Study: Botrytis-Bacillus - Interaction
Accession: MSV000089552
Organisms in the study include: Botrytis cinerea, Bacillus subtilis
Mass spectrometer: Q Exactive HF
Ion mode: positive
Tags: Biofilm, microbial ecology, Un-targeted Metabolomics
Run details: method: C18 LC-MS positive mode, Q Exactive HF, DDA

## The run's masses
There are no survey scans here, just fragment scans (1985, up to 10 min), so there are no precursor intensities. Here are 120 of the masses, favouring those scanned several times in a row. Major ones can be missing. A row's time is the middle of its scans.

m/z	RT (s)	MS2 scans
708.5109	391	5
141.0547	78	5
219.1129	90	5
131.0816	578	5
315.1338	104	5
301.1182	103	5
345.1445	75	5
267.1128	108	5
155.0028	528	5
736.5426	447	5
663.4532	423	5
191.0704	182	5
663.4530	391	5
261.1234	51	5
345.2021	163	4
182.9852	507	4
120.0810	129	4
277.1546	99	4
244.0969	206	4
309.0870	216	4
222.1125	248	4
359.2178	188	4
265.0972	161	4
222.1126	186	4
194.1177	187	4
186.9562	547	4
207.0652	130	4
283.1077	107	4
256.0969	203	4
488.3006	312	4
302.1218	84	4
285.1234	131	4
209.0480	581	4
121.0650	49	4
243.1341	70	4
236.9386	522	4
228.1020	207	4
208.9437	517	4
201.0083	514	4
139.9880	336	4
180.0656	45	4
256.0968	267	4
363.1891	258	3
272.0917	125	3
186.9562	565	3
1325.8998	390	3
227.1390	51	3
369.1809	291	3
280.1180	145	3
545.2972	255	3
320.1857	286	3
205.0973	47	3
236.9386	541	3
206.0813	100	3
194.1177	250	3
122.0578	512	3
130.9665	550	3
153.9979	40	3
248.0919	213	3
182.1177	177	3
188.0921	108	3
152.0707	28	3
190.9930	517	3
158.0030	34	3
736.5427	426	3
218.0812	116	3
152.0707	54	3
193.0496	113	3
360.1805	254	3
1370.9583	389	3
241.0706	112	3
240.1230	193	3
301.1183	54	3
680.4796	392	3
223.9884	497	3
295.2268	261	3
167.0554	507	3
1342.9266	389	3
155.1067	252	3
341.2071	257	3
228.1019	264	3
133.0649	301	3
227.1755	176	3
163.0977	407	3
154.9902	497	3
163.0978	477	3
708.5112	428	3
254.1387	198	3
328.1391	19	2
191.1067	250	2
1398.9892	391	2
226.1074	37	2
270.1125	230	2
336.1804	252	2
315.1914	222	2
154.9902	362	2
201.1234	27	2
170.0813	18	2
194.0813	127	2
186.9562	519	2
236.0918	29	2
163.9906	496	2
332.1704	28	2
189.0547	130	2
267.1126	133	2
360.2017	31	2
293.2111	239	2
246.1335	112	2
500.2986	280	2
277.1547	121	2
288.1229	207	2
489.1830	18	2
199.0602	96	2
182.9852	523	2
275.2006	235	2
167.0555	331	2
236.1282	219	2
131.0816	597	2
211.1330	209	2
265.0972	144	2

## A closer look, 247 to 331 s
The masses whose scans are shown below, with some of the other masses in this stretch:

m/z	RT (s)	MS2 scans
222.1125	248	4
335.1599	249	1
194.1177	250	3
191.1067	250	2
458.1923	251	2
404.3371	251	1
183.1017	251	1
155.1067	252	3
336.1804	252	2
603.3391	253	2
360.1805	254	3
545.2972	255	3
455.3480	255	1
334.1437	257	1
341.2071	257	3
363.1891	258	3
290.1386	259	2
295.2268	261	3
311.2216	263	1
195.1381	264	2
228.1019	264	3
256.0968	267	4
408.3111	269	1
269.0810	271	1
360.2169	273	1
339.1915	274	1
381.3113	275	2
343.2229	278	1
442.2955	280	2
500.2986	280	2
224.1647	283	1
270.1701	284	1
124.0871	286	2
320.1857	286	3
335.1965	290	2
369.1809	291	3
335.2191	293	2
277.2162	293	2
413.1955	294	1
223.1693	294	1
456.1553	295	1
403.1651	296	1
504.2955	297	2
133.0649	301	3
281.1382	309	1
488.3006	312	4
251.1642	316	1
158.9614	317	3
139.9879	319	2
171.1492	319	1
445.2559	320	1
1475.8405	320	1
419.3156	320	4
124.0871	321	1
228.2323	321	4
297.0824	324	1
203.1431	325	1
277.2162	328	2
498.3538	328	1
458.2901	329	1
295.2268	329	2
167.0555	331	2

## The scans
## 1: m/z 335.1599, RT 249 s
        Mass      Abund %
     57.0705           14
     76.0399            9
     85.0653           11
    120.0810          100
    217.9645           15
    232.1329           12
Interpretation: Ion C17H23N2O5+, likely [M+H]+ of C17H22N2O5; structure open. Estimated probability 0.81. Likely class: Carboxylic acids and derivatives.
Fragment ions: m/z 57.0705 C4H9+ | m/z 76.0399 C2H6NO2+ | m/z 85.0653 C5H9O+ | m/z 120.0810 C8H10N+ | m/z 232.1329 C14H18NO2+

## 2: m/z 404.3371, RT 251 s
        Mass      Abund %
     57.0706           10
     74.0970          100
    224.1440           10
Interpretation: Best ion formula, uncertain: C22H46NO5+. Estimated probability 0.85.
Chance of each structure for C22H42O5 [M+NH4]+: 9% hexyl 2-(2-dodecoxy-2-oxoethoxy)acetate, CCCCCCCCCCCCOC(=O)COCC(=O)OCCCCCC | 6% dodecyl 2-[2-(2-methylpentoxy)-2-oxoethoxy]acetate, CCCCCCCCCCCCOC(=O)COCC(=O)OCC(C)CCC | 4% hexadecyl 2,4-dihydroxy-2-methyl-3-oxopentanoate, CCCCCCCCCCCCCCCCOC(=O)C(C)(O)C(=O)C(C)O | 3% (1-hexadecoxy-1-oxopropan-2-yl) 2-hydroxypropanoate, CCCCCCCCCCCCCCCCOC(=O)C(C)OC(=O)C(C)O | 78% none of these
Fragment ions: m/z 57.0706 C4H9+ | m/z 74.0970 C4H12N+

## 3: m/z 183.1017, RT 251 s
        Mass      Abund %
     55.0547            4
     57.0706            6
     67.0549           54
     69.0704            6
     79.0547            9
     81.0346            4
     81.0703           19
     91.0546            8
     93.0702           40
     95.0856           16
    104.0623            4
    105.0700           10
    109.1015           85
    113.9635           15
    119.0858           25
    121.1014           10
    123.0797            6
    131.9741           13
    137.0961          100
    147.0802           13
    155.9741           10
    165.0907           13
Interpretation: Ion C10H15O3+, likely [M+H]+ of C10H14O3; structure open. Estimated probability 0.89.
Fragment ions: m/z 55.0547 C4H7+ | m/z 57.0706 C4H9+ | m/z 67.0549 C5H7+ | m/z 69.0704 C5H9+ | m/z 79.0547 C6H7+ | m/z 81.0346 C5H5O+ | m/z 81.0703 C6H9+ | m/z 91.0546 C7H7+ | m/z 93.0702 C7H9+ | m/z 95.0856 C7H11+ | m/z 105.0700 C8H9+ | m/z 109.1015 C8H13+ | m/z 119.0858 C9H11+ | m/z 121.1014 C9H13+ | m/z 123.0797 C8H11O+ | m/z 137.0961 C9H13O+ | m/z 147.0802 C10H11O+ | m/z 165.0907 C10H13O2+

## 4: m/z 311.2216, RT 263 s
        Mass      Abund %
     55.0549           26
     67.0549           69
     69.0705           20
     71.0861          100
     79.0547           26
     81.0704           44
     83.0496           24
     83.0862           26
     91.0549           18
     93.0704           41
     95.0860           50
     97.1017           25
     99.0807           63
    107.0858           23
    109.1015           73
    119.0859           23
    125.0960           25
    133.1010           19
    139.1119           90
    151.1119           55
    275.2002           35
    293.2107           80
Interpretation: Composition C18H31O4+; not identified further. Estimated probability 1.00.
Fragment ions: m/z 55.0549 C4H7+ | m/z 67.0549 C5H7+ | m/z 69.0705 C5H9+ | m/z 71.0861 C5H11+ | m/z 79.0547 C6H7+ | m/z 81.0704 C6H9+ | m/z 83.0496 C5H7O+ | m/z 83.0862 C6H11+ | m/z 91.0549 C7H7+ | m/z 93.0704 C7H9+ | m/z 95.0860 C7H11+ | m/z 97.1017 C7H13+ | m/z 99.0807 C6H11O+ | m/z 107.0858 C8H11+ | m/z 109.1015 C8H13+ | m/z 119.0859 C9H11+ | m/z 125.0960 C8H13O+ | m/z 133.1010 C10H13+ | m/z 139.1119 C9H15O+ | m/z 151.1119 C10H15O+ | m/z 275.2002 C18H27O2+

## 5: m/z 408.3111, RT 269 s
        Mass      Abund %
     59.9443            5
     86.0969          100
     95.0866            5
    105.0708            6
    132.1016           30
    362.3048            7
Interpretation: Ion C24H42NO4+, likely [M+H]+ of C24H41NO4; structure open. Estimated probability 0.92. Likely class: Carboxylic acids and derivatives.
Fragment ions: m/z 86.0969 C5H12N+ | m/z 95.0866 C7H11+ | m/z 105.0708 C8H9+ | m/z 132.1016 C6H14NO2+

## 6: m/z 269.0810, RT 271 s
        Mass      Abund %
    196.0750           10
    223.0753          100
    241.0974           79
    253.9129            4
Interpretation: Ion C16H13O4+, likely [M+H]+ of C16H12O4; structure open. Estimated probability 0.75.
Chance of each structure for C16H12O4 [M+H]+: 12% Isoxepac, O=C(O)Cc1ccc2c(c1)C(=O)c1ccccc1CO2 | 88% none of these
Fragment ions: m/z 223.0753 C15H11O2+

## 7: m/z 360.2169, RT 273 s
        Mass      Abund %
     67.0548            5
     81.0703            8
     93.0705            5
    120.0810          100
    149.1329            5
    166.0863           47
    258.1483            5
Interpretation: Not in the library, but it fragments like FA 10:1 amide of phenylalanine offset by +42.0106 = +C2H2O. Formula C21H29NO4, [M+H]+. The formula is firmer than the structure.
Fragment ions: m/z 67.0548 C5H7+ | m/z 81.0703 C6H9+ | m/z 93.0705 C7H9+ | m/z 120.0810 C8H10N+ | m/z 166.0863 C9H12NO2+

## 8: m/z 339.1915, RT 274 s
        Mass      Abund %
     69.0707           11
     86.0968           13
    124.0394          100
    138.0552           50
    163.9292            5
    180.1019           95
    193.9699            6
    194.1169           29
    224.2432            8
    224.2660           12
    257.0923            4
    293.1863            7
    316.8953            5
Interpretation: Ion C17H27N2O5+, likely [M+H]+ of C17H26N2O5; structure open. Estimated probability 0.96. Likely class: Carboxylic acids and derivatives.
Fragment ions: m/z 69.0707 C5H9+ | m/z 86.0968 C5H12N+ | m/z 124.0394 C6H6NO2+ | m/z 138.0552 C7H8NO2+ | m/z 180.1019 C10H14NO2+ | m/z 293.1863 C16H25N2O3+

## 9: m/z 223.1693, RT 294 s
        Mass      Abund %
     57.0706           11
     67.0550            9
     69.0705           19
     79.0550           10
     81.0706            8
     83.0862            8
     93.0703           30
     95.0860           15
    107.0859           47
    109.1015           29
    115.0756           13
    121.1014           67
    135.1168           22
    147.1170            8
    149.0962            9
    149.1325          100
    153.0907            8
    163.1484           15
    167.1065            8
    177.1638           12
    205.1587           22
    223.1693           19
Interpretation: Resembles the [M+H-H2O]+ spectrum of Walleminone (C=C1CC(O)C(O)C(C)C(=O)CC2C1CC2(C)C, m/z 235.1693); the precursor differs by -C. Ion formula C14H23O2+. The formula is firmer than the structure.
Fragment ions: m/z 57.0706 C4H9+ | m/z 67.0550 C5H7+ | m/z 69.0705 C5H9+ | m/z 79.0550 C6H7+ | m/z 81.0706 C6H9+ | m/z 83.0862 C6H11+ | m/z 93.0703 C7H9+ | m/z 95.0860 C7H11+ | m/z 107.0859 C8H11+ | m/z 109.1015 C8H13+ | m/z 115.0756 C6H11O2+ | m/z 121.1014 C9H13+ | m/z 135.1168 C10H15+ | m/z 147.1170 C11H15+ | m/z 149.0962 C10H13O+ | m/z 149.1325 C11H17+ | m/z 153.0907 C9H13O2+ | m/z 163.1484 C12H19+ | m/z 177.1638 C13H21+ | m/z 205.1587 C14H21O+ | m/z 223.1693 C14H23O2+ (precursor)

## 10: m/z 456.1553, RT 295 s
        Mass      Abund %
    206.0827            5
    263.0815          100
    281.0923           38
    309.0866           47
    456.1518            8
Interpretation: Ion C26H22N3O5+, likely [M+H]+ of C26H21N3O5; structure open. Estimated probability 0.91.
Chance of each structure for C26H21N3O5 [M+H]+: 21% O=C(NC(Cc1ccccc1)C(=O)O)c1cc2c([nH]c3ccccc32)c(-c2ccc(CO)o2)n1 (in silico) | 79% none of these
Fragment ions: m/z 263.0815 C16H11N2O2+ | m/z 281.0923 C16H13N2O3+ | m/z 456.1518 C26H22N3O5+ (precursor)

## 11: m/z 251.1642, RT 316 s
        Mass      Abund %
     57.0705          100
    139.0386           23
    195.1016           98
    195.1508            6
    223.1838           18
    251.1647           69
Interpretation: [M+H]+ of C15H22O3; probably 3,5-Di-Tert-Butyl-4-Hydroxybenzoic Acid, CC(C)(C)c1cc(C(=O)O)cc(C(C)(C)C)c1O or a near isomer. Estimated probability 0.72. Likely class: Benzene and substituted derivatives.
Chance of each structure for C15H22O3 [M+H]+: 22% 3,5-Di-Tert-Butyl-4-Hydroxybenzoic Acid, CC(C)(C)c1cc(C(=O)O)cc(C(C)(C)C)c1O | 78% none of these
Fragment ions: m/z 57.0705 C4H9+ | m/z 139.0386 C7H7O3+ | m/z 195.1016 C11H15O3+ | m/z 251.1647 C15H23O3+ (precursor)

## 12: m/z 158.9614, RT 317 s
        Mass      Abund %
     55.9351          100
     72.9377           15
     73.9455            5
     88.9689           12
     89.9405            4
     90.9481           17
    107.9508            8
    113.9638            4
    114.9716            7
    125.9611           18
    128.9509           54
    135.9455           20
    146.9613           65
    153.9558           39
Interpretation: Likely salt cluster ion. Estimated probability 0.80.

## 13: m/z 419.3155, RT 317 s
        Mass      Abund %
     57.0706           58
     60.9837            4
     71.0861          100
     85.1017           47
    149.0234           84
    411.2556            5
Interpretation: Ion C26H43O4+, likely [M+H]+ of C26H42O4; structure open. Estimated probability 0.97. Likely class: Benzene and substituted derivatives.
Fragment ions: m/z 57.0706 C4H9+ | m/z 71.0861 C5H11+ | m/z 85.1017 C6H13+ | m/z 149.0234 C8H5O3+

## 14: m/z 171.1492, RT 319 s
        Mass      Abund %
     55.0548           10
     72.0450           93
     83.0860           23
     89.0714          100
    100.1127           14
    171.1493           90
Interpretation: Ion C9H19N2O+, likely [M+H]+ of C9H18N2O; structure open. Estimated probability 0.89.
Chance of each structure for C9H18N2O [M+H]+: 28% 3-Cyclohexyl-1,1-dimethylurea, CN(C)C(=O)NC1CCCCC1 | 72% none of these
Fragment ions: m/z 55.0548 C4H7+ | m/z 72.0450 C3H6NO+ | m/z 83.0860 C6H11+ | m/z 89.0714 C3H9N2O+ | m/z 100.1127 C6H14N+ | m/z 171.1493 C9H19N2O+ (precursor)

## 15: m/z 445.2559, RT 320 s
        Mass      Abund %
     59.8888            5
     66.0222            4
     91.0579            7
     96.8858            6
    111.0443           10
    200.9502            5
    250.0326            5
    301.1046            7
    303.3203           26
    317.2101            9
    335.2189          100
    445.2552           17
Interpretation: By mass alone: 111.0443 C6H7O2+. Tentative formulas, best first: C24H38NaO6+ 0.17.

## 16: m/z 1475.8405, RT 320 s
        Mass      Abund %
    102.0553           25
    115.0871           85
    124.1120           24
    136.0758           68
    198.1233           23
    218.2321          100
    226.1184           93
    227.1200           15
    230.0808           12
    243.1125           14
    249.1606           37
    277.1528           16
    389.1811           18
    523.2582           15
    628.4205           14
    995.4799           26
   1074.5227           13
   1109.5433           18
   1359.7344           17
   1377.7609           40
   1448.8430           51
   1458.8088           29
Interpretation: Composition C74H115N12O19+; not identified further. Estimated probability 0.97. Likely class: Peptidomimetics.
Fragment ions: m/z 102.0553 C4H8NO2+ | m/z 115.0871 C5H11N2O+ | m/z 124.1120 C8H14N+ | m/z 136.0758 C8H10NO+ | m/z 198.1233 C9H16N3O2+ | m/z 226.1184 C10H16N3O3+ | m/z 230.0808 C13H12NO3+ | m/z 243.1125 C14H15N2O2+ | m/z 249.1606 C14H21N2O2+ | m/z 277.1528 C11H17N8O+

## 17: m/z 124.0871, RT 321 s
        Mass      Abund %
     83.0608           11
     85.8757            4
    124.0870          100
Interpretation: Composition C6H10N3+; not identified further. A better scan would help confirm this. Estimated probability 0.96.
Fragment ions: m/z 83.0608 C4H7N2+ | m/z 124.0870 C6H10N3+ (precursor)

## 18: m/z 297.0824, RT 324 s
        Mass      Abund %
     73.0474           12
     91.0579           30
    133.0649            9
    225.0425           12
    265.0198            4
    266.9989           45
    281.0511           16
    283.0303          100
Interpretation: Reads as iron adduct ion (FeC10H25O4S+). Estimated probability 0.68.

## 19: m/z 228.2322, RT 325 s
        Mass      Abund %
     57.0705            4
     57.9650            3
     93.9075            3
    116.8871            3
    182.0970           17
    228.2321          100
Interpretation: Best ion formula, uncertain: C14H30NO+. A better scan would help confirm this.

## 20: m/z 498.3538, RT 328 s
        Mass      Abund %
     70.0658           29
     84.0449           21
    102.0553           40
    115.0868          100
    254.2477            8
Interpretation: Best ion formula, uncertain: C26H48N3O6+. Estimated probability 0.82.
Fragment ions: m/z 70.0658 C4H8N+ | m/z 84.0449 C4H6NO+ | m/z 102.0553 C4H8NO2+ | m/z 115.0868 C5H11N2O+ | m/z 254.2477 C16H32NO+

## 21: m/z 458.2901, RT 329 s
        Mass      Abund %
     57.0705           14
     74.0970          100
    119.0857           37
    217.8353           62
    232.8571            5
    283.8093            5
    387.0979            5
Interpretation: Ion C27H40NO5+, likely [M+H]+ of C27H39NO5; structure open. A better scan would help confirm this. Estimated probability 0.75.
Chance of each structure for C27H39NO5 [M+H]+: 30% CCN(CC)Cc1cc(C2CCC3(CC2)OOC2(OO3)C3CC4CC(C3)CC2C4)ccc1O | 70% none of these
Fragment ions: m/z 57.0705 C4H9+ | m/z 74.0970 C4H12N+ | m/z 119.0857 C9H11+

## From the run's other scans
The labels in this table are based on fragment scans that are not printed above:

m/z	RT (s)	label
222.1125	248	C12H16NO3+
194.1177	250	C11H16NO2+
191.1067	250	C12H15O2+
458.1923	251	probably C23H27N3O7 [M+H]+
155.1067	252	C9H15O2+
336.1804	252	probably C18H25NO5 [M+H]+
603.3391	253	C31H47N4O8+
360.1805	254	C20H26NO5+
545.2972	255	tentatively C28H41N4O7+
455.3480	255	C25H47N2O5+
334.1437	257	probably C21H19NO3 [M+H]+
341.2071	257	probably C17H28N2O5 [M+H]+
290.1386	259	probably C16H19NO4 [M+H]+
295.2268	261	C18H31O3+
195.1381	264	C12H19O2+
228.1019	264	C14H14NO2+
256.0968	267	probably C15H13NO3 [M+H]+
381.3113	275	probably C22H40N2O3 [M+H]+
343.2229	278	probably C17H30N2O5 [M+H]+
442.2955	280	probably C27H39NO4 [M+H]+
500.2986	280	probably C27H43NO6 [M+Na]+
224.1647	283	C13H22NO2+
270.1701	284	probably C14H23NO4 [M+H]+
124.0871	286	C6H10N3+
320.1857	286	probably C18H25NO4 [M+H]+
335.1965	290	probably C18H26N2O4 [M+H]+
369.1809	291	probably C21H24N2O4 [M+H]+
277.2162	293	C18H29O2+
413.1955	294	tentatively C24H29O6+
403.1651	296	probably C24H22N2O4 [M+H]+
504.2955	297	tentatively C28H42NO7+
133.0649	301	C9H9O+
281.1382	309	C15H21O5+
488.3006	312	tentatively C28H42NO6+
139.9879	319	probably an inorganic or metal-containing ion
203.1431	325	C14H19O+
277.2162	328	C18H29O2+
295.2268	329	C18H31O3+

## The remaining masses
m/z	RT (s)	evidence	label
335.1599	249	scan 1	probably C17H22N2O5 [M+H]+
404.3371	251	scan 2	tentatively C22H46NO5+
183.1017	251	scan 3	probably C10H14O3 [M+H]+
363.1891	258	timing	probably [M+Na]+ of the molecule that gives 341.2071 (C17H28N2O5)
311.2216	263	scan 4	C18H31O4+
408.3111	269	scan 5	probably C24H41NO4 [M+H]+
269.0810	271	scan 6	probably C16H12O4 [M+H]+
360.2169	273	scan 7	probably C21H29NO4 [M+H]+
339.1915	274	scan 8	probably C17H26N2O5 [M+H]+
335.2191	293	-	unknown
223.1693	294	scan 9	C14H23O2+
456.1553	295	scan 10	probably C26H21N3O5 [M+H]+
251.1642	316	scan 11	likely 3,5-Di-Tert-Butyl-4-Hydroxybenzoic Acid or an isomer, C15H22O3 [M+H]+, usually a lab contaminant
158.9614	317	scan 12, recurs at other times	probably a salt cluster ion (perhaps background, or a peak's tail)
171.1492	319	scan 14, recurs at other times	probably C9H18N2O [M+H]+ (perhaps background, or a peak's tail)
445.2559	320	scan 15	unknown
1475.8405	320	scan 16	C74H115N12O19+
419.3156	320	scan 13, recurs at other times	probably C26H42O4 [M+H]+ (perhaps background, or a peak's tail)
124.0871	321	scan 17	probably C6H10N3+
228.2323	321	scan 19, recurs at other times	tentatively C14H30NO+ (perhaps background, or a peak's tail)
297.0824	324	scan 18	probably an iron adduct ion
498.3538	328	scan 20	tentatively C26H48N3O6+
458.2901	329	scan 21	probably C27H39NO5 [M+H]+
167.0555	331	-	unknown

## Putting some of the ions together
- At 257 s, 2 masses probably come from one molecule, C17H28N2O5: 341.2071 [M+H]+ and 363.1891 [M+Na]+.